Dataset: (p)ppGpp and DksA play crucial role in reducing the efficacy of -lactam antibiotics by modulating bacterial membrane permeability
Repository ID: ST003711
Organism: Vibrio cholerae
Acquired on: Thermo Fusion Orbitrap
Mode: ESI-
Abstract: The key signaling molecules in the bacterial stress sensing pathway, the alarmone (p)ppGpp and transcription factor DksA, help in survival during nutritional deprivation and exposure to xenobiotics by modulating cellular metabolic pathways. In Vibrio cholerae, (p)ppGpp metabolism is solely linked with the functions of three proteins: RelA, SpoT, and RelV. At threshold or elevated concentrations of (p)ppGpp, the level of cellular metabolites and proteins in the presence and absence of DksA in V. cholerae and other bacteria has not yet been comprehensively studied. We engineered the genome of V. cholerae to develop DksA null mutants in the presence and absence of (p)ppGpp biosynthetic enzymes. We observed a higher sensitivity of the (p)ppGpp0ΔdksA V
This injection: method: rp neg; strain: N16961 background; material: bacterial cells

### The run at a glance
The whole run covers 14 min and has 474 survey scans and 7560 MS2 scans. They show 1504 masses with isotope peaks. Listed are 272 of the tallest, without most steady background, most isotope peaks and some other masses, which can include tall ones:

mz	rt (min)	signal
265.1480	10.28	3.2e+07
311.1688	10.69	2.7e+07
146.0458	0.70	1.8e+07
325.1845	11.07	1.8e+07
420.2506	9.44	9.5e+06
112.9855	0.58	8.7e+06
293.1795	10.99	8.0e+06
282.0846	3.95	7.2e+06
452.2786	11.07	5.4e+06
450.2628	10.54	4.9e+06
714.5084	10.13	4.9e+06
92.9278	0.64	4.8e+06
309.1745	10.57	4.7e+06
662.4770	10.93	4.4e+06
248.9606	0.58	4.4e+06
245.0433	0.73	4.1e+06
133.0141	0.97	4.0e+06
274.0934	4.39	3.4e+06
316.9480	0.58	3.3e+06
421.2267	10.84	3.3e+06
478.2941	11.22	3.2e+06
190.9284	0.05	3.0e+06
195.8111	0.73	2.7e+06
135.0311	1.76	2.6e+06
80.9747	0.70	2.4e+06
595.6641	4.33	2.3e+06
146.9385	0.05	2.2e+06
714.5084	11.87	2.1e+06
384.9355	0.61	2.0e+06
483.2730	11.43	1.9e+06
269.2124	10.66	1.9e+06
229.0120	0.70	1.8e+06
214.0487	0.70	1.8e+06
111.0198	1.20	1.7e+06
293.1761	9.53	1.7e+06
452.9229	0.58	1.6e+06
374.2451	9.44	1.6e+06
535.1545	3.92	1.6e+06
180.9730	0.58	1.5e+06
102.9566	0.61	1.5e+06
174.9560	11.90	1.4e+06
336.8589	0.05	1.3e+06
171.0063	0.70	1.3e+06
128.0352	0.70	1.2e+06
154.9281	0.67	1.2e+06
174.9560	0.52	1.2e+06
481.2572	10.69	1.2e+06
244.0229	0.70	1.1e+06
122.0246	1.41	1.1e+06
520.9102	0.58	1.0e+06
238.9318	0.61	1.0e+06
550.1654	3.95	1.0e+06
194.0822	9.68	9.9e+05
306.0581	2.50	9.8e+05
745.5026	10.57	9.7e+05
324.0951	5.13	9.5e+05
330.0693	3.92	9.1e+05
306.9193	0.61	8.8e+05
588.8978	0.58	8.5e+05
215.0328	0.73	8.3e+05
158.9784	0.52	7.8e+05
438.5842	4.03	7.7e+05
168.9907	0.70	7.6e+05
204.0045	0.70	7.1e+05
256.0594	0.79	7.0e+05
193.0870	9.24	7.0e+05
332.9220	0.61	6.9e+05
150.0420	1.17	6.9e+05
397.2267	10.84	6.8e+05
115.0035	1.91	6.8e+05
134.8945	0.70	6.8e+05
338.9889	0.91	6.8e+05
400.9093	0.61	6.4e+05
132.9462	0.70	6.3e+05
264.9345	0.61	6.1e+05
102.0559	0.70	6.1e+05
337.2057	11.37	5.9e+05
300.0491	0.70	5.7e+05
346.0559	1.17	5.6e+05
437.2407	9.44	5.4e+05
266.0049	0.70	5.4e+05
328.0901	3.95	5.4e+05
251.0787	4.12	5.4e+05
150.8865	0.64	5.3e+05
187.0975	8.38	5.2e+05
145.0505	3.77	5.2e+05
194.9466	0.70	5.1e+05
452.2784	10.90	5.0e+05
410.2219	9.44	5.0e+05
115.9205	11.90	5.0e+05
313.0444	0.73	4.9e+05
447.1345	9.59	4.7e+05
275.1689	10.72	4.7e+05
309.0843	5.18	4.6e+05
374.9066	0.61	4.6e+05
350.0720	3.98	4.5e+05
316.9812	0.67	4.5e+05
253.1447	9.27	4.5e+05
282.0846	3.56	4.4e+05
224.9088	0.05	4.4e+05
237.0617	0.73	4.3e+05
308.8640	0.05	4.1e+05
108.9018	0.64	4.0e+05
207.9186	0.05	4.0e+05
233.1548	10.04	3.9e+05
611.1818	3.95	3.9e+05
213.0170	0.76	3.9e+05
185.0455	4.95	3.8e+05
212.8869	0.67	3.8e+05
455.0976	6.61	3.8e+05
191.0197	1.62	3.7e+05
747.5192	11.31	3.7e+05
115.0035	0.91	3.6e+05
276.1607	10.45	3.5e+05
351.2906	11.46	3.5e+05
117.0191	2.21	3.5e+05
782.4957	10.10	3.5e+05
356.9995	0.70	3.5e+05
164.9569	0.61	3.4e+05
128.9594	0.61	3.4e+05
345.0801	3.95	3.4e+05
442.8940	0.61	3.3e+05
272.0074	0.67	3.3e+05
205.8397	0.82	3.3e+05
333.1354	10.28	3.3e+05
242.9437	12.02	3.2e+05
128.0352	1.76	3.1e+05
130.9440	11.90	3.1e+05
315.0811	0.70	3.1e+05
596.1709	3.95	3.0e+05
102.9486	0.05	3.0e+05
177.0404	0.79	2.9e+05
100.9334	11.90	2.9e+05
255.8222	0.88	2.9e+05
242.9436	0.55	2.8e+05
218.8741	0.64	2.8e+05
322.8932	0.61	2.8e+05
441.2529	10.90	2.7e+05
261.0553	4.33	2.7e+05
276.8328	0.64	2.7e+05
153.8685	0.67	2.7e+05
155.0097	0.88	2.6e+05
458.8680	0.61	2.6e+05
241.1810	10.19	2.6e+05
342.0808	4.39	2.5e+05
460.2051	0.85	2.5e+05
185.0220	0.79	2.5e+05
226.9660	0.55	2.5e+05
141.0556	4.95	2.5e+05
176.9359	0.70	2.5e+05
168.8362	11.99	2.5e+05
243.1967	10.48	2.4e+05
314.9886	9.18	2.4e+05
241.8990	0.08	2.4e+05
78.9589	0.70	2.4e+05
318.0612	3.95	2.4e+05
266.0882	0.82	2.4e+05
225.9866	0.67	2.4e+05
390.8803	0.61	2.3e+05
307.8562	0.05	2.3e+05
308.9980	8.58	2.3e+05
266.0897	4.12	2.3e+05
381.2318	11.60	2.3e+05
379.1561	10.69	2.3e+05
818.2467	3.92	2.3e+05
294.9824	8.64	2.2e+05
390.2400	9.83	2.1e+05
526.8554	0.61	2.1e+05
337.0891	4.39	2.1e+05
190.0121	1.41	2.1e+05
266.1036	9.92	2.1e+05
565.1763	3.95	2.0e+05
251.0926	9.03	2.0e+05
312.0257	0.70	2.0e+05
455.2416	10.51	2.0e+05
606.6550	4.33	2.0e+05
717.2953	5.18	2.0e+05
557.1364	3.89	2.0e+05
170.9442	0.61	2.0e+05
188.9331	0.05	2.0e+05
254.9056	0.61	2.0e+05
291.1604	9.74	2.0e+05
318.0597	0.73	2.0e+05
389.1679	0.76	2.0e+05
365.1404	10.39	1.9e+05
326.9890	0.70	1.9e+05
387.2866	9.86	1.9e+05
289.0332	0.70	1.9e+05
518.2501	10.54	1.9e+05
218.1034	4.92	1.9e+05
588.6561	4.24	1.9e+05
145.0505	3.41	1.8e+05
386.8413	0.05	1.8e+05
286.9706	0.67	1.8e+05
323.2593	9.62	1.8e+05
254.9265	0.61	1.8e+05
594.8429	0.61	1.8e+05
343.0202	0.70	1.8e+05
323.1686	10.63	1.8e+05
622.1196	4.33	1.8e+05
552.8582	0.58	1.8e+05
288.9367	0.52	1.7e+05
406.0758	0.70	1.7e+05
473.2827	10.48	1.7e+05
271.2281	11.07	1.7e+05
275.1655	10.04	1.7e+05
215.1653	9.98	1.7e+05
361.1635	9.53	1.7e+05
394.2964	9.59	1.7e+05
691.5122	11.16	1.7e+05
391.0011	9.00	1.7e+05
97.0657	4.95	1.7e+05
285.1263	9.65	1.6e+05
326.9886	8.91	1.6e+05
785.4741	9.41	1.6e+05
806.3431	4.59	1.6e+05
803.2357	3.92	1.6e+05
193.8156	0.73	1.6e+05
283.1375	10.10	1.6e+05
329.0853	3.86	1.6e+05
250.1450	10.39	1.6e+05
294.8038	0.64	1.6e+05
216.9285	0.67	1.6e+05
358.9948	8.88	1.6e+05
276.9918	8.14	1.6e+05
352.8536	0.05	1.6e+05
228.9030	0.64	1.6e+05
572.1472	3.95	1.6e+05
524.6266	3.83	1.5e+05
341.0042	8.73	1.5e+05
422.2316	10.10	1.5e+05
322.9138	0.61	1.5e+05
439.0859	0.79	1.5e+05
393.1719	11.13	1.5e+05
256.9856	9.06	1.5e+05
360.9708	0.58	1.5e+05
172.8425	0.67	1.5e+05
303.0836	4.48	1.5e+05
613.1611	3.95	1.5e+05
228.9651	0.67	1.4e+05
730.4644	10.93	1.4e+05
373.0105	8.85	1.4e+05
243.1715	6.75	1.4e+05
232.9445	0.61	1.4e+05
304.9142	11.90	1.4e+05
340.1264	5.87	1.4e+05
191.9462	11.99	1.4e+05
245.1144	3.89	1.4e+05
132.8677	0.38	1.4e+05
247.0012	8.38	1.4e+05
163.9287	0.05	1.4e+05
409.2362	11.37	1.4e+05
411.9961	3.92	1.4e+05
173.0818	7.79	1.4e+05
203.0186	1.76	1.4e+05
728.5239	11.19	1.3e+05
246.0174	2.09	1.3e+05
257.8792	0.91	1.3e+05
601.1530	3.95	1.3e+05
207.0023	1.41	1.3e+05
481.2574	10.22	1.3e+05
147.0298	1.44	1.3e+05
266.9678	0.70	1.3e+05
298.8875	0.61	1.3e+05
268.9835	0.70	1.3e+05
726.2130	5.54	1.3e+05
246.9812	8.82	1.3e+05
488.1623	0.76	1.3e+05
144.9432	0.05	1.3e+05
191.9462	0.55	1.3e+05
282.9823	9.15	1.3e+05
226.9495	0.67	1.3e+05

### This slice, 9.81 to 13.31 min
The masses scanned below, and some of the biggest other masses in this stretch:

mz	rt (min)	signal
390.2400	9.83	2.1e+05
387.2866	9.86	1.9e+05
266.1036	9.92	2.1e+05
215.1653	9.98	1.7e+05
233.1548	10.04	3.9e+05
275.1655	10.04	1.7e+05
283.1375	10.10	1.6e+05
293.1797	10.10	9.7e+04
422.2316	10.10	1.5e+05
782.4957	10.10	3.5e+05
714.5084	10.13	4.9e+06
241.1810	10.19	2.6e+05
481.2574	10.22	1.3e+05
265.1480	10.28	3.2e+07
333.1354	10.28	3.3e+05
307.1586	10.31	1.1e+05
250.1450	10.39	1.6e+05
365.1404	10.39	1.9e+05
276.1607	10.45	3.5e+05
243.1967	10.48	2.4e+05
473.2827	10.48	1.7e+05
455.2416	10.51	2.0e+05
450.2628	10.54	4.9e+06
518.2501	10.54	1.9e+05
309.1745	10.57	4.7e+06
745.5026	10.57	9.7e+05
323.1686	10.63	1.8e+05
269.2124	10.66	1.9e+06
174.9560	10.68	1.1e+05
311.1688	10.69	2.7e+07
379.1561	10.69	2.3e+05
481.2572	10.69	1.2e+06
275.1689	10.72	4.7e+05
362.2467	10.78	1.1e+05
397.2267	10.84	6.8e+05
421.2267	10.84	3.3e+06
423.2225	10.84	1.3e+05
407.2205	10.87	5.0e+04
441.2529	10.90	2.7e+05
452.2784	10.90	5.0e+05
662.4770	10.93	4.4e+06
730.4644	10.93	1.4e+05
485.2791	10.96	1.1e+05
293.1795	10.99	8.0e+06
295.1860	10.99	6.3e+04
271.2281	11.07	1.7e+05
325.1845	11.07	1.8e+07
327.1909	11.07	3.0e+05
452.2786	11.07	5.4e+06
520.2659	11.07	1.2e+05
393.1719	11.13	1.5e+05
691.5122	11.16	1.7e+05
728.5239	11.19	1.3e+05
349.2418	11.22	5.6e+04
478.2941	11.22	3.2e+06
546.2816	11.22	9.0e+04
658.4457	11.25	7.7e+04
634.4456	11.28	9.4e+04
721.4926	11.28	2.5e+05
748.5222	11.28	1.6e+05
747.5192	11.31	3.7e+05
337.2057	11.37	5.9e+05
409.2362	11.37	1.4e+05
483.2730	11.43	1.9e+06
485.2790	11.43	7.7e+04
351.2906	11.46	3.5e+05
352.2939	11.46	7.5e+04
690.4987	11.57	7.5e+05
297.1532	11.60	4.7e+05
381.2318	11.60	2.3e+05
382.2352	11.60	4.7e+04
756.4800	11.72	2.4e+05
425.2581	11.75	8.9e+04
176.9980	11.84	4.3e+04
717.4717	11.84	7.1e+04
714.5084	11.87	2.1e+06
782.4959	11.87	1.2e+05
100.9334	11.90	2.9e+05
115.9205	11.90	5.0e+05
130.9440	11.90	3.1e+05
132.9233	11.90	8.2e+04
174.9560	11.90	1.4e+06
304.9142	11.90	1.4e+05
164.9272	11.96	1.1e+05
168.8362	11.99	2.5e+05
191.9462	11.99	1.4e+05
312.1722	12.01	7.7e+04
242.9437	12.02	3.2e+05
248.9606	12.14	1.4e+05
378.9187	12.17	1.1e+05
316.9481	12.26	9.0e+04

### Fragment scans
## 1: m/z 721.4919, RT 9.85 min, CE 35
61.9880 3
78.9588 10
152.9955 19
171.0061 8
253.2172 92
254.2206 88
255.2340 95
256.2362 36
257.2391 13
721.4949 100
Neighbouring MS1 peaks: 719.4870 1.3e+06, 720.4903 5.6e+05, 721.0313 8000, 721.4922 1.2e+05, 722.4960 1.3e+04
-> Ion formula C38H72O10P-; adduct and structure open. What was isolated is the M+2 isotope of that ion.

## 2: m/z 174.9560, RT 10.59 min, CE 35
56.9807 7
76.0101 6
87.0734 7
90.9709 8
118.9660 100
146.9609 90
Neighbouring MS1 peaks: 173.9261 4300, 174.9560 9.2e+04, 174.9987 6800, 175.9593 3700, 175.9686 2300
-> Likely calcium adduct ion: CaC3H3O6-.

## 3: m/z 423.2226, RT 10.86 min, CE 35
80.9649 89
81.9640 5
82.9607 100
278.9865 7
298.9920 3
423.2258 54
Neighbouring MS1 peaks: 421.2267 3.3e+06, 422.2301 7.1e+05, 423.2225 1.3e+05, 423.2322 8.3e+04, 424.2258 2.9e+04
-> Best ion formula, uncertain: C20H37O7S-. What was isolated is the M+2 isotope of that ion.

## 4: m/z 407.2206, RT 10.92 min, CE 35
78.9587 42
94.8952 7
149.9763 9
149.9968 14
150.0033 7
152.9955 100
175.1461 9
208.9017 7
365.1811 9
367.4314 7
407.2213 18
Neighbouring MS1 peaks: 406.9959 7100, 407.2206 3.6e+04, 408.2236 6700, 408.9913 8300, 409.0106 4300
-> Tentatively the lipid LPA 16:1 (C19H37O7P, [M-H]-). A better scan would help confirm this.
Fragment ions:
407.2213 = C19H36O7P- (precursor)
152.9955 = C3H6O5P-
78.9587 = O3P-

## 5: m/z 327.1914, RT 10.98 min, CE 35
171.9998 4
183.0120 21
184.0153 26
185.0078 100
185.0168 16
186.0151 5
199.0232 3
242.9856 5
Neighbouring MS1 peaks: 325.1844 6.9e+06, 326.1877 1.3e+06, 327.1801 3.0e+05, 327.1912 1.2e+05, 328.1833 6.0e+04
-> Best ion formula, uncertain: C18H29O3S-. What was isolated is the M+2 isotope of that ion. The spectrum may be mixed.

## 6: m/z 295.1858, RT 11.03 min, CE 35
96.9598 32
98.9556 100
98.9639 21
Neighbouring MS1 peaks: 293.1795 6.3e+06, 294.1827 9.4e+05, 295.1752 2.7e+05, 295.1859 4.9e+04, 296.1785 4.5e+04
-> Reads as inorganic or metal-containing ion. The spectrum may be mixed.

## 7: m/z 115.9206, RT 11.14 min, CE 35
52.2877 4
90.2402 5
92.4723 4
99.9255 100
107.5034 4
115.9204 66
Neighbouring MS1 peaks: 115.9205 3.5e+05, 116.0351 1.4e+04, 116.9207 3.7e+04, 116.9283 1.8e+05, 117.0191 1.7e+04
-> Reads as inorganic or metal-containing ion. A better scan would help confirm this.

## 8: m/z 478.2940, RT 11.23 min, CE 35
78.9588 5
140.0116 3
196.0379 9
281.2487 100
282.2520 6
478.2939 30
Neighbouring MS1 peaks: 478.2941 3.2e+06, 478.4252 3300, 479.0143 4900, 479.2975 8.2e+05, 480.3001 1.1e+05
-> Fragments are those of a lysophosphatidylethanolamine. Mass fits LPE 18:1, C23H46NO7P, as [M-H]-.
Fragment ions:
478.2939 = C23H45NO7P- (precursor)
281.2487 = C18H33O2- (C5H12NO5P lost)
196.0379 = C5H11NO5P-
78.9588 = O3P-

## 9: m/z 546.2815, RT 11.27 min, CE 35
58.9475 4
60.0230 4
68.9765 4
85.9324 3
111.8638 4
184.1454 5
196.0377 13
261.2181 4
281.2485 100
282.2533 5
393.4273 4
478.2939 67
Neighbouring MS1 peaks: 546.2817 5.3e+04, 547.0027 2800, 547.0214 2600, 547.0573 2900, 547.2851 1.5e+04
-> Comes out with scan 8, and the two masses fit one molecule, C23H46NO7P, as [M-H]- there and [M-H+HCOONa]- here. Tentatively the lipid LPE 18:1 (C23H46NO7P, [M-H+HCOONa]-). Another ion of the same compound would help confirm this.
Fragment ions:
478.2939 = C23H45NO7P- (CHNaO2 lost)
281.2485 = C18H33O2-

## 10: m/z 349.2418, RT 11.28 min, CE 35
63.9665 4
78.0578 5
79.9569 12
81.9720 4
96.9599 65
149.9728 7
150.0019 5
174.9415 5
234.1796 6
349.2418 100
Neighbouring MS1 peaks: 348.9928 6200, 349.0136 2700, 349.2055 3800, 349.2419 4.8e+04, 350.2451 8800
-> C18H37O4S-; most likely C18H38O4S as [M-H]-. No structure assigned. Class: Organic sulfuric acids and derivatives.
Fragment ions:
349.2418 = C18H37O4S- (precursor)
96.9599 = HO4S-

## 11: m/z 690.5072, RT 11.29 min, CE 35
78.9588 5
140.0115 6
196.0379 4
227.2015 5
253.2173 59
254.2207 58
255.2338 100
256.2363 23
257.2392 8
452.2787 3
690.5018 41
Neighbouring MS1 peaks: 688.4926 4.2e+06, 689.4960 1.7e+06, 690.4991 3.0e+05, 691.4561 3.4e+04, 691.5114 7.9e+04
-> Lipid: PE 16:0_16:0 (C37H74NO8P, [M-H]-).
Fragment ions:
690.5018 = C37H73NO8P- (precursor)
253.2173 = C16H29O2-
227.2015 = C14H27O2-
140.0115 = C2H7NO4P-
78.9588 = O3P-

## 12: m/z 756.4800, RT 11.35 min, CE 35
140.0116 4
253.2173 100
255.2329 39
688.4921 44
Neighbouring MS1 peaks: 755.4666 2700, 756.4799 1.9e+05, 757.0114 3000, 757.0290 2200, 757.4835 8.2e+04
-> Tentative formulas, best first: C42H66N3O9-, score 0.14. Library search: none.

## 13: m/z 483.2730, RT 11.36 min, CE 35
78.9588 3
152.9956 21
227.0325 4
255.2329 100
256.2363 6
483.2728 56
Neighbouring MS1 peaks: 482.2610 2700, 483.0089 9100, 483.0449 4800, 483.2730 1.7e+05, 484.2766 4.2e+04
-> Lipid: LPG 16:0 (C22H45O9P, [M-H]-).
Fragment ions:
483.2728 = C22H44O9P- (precursor)
255.2329 = C16H31O2-
152.9956 = C3H6O5P-

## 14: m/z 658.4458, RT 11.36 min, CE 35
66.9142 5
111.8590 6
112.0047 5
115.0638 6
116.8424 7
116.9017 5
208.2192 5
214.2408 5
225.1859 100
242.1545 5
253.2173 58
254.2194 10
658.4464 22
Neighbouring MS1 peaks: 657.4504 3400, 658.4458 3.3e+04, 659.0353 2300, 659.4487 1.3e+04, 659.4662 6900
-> C35H65NO8P-; most likely C35H66NO8P as [M-H]-. No structure assigned.
Fragment ions:
658.4464 = C35H65NO8P- (precursor)
253.2173 = C16H29O2-
242.1545 = C16H20NO-
225.1859 = C14H25O2-
112.0047 = C4H2NO3-

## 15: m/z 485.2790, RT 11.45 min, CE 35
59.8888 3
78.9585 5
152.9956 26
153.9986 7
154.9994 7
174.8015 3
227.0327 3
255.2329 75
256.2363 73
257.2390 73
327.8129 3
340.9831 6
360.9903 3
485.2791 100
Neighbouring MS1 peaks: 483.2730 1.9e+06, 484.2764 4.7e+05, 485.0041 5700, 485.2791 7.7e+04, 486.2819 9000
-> Best ion formula, uncertain: C22H44O9P-. What was isolated is the M+2 isotope of that ion.

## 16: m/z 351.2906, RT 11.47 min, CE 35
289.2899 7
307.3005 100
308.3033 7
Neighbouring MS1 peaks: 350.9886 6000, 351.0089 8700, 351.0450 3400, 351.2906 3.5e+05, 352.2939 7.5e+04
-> Ion formula C22H39O3-; adduct and structure open.
Fragment ions:
307.3005 = C21H39O- (CO2 lost)
289.2899 = C21H37- (CH2O3 lost)

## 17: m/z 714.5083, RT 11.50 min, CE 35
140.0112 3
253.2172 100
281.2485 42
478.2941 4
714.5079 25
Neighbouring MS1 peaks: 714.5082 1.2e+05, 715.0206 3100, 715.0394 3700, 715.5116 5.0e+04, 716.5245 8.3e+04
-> Fragments are those of a phosphatidylethanolamine. Mass fits PE 16:1_18:1, C39H74NO8P, as [M-H]-.
Fragment ions:
714.5079 = C39H73NO8P- (precursor)
281.2485 = C18H33O2-
253.2172 = C16H29O2-

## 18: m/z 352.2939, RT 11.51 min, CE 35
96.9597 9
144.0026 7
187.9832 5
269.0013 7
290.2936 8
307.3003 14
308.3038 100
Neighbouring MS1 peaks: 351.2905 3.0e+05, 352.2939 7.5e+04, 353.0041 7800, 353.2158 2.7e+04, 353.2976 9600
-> Best ion formula, uncertain: C22H39O3-. What was isolated is the M+1 isotope of that ion.

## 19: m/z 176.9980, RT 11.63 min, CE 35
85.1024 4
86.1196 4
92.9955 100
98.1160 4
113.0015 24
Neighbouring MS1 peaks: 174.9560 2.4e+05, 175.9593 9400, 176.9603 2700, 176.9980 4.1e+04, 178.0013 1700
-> Best ion formula, uncertain: C4H2F5O2-.
Fragment ions:
113.0015 = C3HF4- (CHFO2 lost)
92.9955 = C3F3- (CH2F2O2 lost)

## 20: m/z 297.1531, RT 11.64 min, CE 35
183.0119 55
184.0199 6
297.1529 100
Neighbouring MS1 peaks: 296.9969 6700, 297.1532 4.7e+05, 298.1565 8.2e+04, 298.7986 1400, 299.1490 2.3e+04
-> Ion formula C16H25O3S-; adduct and structure open. Class: Benzene and substituted derivatives. Possibly formed in the source.
Fragment ions:
297.1529 = C16H25O3S- (precursor)
184.0199 = C8H8O3S-•
183.0119 = C8H7O3S- (C8H18 lost)

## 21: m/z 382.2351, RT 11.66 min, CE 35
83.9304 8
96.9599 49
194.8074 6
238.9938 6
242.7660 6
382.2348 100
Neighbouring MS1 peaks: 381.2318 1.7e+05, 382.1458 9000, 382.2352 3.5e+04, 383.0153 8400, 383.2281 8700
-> [M-H]- of C18H38O6S; a weak lead is 2-(2-tetradecoxyethoxy)ethyl hydrogen sulfate, CCCCCCCCCCCCCCOCCOCCOS(=O)(=O)O or something close to it. What was isolated is the M+1 isotope of that ion.

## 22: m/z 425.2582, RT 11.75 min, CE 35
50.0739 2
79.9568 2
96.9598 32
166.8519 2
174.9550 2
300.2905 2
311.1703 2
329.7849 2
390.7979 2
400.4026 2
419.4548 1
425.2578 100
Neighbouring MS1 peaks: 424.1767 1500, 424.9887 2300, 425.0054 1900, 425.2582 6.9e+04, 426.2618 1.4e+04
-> [M-H]- of C20H42O7S; a weak lead is 2-[2-(2-tetradecoxyethoxy)ethoxy]ethyl hydrogen sulfate, CCCCCCCCCCCCCCOCCOCCOCCOS(=O)(=O)O or something close to it. Class: Organic sulfuric acids and derivatives.
Fragment ions:
425.2578 = C20H41O7S- (precursor)
96.9598 = HO4S-

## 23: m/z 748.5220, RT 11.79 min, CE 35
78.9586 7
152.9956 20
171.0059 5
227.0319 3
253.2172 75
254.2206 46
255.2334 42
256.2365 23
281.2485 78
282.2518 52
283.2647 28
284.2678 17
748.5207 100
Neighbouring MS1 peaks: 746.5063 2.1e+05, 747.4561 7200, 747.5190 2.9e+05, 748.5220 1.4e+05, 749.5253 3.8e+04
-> Best ion formula, uncertain: C40H76O10P-.

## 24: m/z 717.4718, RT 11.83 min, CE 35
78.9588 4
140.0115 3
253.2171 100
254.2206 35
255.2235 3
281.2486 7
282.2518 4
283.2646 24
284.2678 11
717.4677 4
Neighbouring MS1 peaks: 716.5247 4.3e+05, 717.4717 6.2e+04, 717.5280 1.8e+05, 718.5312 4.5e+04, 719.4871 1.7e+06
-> Ion formula C38H70O10P-; adduct and structure open. Class: Glycerophospholipids.
Fragment ions:
717.4677 = C38H70O10P- (precursor)
283.2646 = C18H35O2-
281.2486 = C18H33O2-
253.2171 = C16H29O2-

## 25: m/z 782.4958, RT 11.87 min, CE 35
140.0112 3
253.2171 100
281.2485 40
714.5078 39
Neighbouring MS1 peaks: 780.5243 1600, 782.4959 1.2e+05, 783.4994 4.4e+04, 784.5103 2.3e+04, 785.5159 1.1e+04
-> This mass peaks at the same time as that of scan 17, and together they fit one molecule, C39H74NO8P, as [M-H]- there and [M-H+HCOONa]- here. [M-H+HCOONa]- of PE 34:2, C39H74NO8P. Another ion of the same compound would help confirm this.
Fragment ions:
714.5078 = C39H73NO8P- (CHNaO2 lost)
281.2485 = C18H33O2-
253.2171 = C16H29O2-

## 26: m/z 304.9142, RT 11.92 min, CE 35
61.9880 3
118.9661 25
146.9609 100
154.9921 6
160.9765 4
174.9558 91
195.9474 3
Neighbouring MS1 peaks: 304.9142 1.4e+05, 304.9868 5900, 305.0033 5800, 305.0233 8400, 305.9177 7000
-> Reads as inorganic or metal-containing ion.

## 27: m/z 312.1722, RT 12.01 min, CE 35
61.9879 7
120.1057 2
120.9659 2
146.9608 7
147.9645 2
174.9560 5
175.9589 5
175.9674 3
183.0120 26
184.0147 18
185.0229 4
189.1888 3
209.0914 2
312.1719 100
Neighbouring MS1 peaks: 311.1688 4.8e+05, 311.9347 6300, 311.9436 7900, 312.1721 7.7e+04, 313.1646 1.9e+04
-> Ion formula C17H27O3S-; adduct and structure open. What was isolated is the M+1 isotope of that ion.

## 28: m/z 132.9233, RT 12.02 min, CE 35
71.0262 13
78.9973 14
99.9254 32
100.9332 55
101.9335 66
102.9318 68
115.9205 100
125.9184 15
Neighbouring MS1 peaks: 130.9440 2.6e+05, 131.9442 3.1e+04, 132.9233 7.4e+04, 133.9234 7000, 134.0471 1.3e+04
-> Reads as inorganic or metal-containing ion.

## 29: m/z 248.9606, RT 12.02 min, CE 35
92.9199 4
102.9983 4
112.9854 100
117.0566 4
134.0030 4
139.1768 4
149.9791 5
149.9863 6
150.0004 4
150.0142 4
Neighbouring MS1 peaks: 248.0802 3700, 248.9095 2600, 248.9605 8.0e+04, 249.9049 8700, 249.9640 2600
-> Reads as inorganic or metal-containing ion.

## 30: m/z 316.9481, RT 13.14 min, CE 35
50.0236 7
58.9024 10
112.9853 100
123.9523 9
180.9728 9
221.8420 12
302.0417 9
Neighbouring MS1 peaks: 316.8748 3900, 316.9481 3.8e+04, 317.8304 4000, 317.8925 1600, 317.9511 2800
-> Likely salt cluster ion: C5H5O10Na4-.

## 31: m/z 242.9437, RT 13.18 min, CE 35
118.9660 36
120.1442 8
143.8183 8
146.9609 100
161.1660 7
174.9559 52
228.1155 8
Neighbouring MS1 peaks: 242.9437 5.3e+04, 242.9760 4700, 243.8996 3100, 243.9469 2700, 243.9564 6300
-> Reads as inorganic or metal-containing ion. A better scan would help confirm this.

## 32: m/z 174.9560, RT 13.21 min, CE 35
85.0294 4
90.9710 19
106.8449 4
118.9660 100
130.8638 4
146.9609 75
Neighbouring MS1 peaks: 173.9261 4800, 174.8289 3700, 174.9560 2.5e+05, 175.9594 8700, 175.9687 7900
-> Likely calcium adduct ion: CaC3H3O6-.

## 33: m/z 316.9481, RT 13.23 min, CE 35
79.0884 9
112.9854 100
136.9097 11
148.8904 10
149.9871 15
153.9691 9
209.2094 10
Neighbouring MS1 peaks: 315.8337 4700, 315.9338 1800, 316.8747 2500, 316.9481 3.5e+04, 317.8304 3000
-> Reads as inorganic or metal-containing ion.

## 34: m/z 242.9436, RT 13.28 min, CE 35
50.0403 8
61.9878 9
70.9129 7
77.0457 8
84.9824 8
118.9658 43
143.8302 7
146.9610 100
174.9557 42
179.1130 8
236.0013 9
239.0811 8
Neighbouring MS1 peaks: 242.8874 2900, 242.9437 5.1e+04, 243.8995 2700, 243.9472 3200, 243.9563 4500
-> Reads as inorganic or metal-containing ion. A better scan would help confirm this.

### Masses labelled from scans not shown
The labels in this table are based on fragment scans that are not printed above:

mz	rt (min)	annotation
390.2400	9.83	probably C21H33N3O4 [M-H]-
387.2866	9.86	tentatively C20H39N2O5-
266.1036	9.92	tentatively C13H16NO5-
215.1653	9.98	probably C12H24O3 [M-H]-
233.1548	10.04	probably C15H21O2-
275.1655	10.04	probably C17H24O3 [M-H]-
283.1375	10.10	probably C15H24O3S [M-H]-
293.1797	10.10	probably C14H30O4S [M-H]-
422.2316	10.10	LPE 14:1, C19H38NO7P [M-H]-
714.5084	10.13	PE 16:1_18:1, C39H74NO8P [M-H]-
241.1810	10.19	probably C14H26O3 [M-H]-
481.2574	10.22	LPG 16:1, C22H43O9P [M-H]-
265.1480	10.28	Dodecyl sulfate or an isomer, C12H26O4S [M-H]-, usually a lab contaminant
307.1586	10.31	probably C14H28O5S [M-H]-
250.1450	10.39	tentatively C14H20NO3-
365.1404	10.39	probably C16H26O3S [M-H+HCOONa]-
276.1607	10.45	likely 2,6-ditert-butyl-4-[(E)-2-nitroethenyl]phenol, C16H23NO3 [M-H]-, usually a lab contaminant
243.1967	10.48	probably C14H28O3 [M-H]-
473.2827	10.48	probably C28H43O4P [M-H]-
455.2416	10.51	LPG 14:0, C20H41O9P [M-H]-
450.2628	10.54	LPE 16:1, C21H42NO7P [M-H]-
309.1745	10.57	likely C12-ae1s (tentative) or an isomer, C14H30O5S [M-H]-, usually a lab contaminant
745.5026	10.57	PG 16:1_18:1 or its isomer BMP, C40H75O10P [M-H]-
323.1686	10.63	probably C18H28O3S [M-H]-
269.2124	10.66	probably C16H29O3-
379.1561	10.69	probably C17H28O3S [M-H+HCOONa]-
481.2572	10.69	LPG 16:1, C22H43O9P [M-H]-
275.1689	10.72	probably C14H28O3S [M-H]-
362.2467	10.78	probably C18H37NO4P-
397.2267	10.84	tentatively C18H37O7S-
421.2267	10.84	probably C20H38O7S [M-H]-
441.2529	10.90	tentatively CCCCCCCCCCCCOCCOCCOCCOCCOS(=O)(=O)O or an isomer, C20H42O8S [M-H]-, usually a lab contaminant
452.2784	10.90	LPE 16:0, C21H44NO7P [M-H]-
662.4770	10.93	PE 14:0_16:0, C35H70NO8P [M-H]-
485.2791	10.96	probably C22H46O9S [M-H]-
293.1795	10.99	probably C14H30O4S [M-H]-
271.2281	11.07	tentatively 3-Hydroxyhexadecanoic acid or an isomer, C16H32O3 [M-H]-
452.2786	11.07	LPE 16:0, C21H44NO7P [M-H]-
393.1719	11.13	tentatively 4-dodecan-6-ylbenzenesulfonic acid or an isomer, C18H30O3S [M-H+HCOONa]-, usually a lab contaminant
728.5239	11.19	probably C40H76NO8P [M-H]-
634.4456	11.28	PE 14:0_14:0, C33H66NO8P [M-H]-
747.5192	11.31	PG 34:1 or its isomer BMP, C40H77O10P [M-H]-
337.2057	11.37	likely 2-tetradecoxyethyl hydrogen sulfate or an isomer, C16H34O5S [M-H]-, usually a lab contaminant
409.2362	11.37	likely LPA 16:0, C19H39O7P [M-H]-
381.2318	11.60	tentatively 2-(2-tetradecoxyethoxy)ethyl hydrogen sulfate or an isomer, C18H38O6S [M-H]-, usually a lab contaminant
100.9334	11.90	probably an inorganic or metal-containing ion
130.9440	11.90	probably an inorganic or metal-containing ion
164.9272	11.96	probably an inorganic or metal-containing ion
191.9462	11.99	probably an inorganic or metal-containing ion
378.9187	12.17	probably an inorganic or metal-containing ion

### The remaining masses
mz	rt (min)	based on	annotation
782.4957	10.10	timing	probably [M-H+HCOONa]- of the molecule that gives 714.5084 (PE 16:1_18:1)
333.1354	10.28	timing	probably [M-H+HCOONa]- of the molecule that gives 265.1480 (Dodecyl sulfate or an isomer), usually a lab contaminant
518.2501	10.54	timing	probably [M-H+HCOONa]- of the molecule that gives 450.2628 (LPE 16:1)
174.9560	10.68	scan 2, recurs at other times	probably a calcium adduct ion (perhaps background, or a peak's tail)
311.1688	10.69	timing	probably [M-H]- of the molecule that gives 379.1561 (C17H28O3S)
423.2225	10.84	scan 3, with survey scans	probably an isotope peak of 421.2267
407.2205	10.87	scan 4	tentatively LPA 16:1, C19H37O7P [M-H]-
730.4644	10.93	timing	probably [M-H+HCOONa]- of the molecule that gives 662.4770 (PE 14:0_16:0)
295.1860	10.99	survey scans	probably an isotope peak of 293.1795
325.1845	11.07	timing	probably [M-H]- of the molecule that gives 393.1719 (tentatively 4-dodecan-6-ylbenzenesulfonic acid or an isomer), usually a lab contaminant
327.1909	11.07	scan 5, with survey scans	probably an isotope peak of 325.1845
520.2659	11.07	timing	probably [M-H+HCOONa]- of the molecule that gives 452.2786 (LPE 16:0)
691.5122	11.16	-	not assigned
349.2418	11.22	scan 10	probably C18H38O4S [M-H]-
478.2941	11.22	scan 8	LPE 18:1, C23H46NO7P [M-H]-
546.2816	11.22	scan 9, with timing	probably [M-H+HCOONa]- of the molecule that gives 478.2941 (LPE 18:1)
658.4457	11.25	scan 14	probably C35H66NO8P [M-H]-
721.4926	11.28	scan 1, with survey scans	probably an isotope peak of 720.4904
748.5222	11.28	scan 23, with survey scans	probably an isotope peak of 747.5192
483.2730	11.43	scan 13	LPG 16:0, C22H45O9P [M-H]-
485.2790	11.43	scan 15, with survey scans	probably an isotope peak of 483.2730
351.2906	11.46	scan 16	C22H39O3-
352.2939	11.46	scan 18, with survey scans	probably an isotope peak of 351.2906
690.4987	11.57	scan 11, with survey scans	probably an isotope peak of 688.4927, and not the ion that its scan alone suggests
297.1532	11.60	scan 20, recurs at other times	C16H25O3S- (perhaps background, or a peak's tail)
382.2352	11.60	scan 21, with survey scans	probably an isotope peak of 381.2318
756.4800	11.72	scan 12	not assigned
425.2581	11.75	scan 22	tentatively 2-[2-(2-tetradecoxyethoxy)ethoxy]ethyl hydrogen sulfate or an isomer, C20H42O7S [M-H]-, usually a lab contaminant
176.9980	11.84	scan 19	tentatively C4H2F5O2-
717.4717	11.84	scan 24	C38H70O10P-
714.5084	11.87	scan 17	PE 16:1_18:1, C39H74NO8P [M-H]-
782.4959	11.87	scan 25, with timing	probably [M-H+HCOONa]- of the molecule that gives 714.5084 (PE 16:1_18:1)
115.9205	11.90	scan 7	probably an inorganic or metal-containing ion
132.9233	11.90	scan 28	probably an inorganic or metal-containing ion
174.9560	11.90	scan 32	probably a calcium adduct ion
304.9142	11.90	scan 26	probably an inorganic or metal-containing ion
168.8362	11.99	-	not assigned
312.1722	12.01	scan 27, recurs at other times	perhaps an isotope peak of C17H27O3S- (perhaps background, or a peak's tail)
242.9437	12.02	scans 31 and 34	probably an inorganic or metal-containing ion
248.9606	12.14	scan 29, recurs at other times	probably an inorganic or metal-containing ion (perhaps background, or a peak's tail)
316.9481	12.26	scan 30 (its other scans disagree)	probably a salt cluster ion

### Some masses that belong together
- At 10.13 min, 2 masses probably come from one molecule, PE 16:1_18:1 (C39H74NO8P): 714.5084 [M-H]- and 782.4957 [M-H+HCOONa]-.
- At 10.28 min, 2 masses probably come from one molecule, Dodecyl sulfate or an isomer (C12H26O4S), usually a lab contaminant: 265.1480 [M-H]- and 333.1354 [M-H+HCOONa]-.
- At 10.54 min, 2 masses probably come from one molecule, LPE 16:1 (C21H42NO7P): 450.2628 [M-H]- and 518.2501 [M-H+HCOONa]-.
- At 10.69 min, 2 masses probably come from one molecule, C17H28O3S: 379.1561 [M-H+HCOONa]- and 311.1688 [M-H]-.
- At 10.93 min, 2 masses probably come from one molecule, PE 14:0_16:0 (C35H70NO8P): 662.4770 [M-H]- and 730.4644 [M-H+HCOONa]-.
- At 11.07 min, 2 masses probably come from one molecule, LPE 16:0 (C21H44NO7P): 452.2786 [M-H]- and 520.2659 [M-H+HCOONa]-.
- At 11.13 min, 2 masses probably come from one molecule, tentatively 4-dodecan-6-ylbenzenesulfonic acid or an isomer (C18H30O3S), usually a lab contaminant: 393.1719 [M-H+HCOONa]- and 325.1845 [M-H]-.
- At 11.22 min, 2 masses probably come from one molecule, LPE 18:1 (C23H46NO7P): 478.2941 [M-H]- and 546.2816 [M-H+HCOONa]-.
- At 11.87 min, 2 masses probably come from one molecule, PE 16:1_18:1 (C39H74NO8P): 714.5084 [M-H]- and 782.4959 [M-H+HCOONa]-.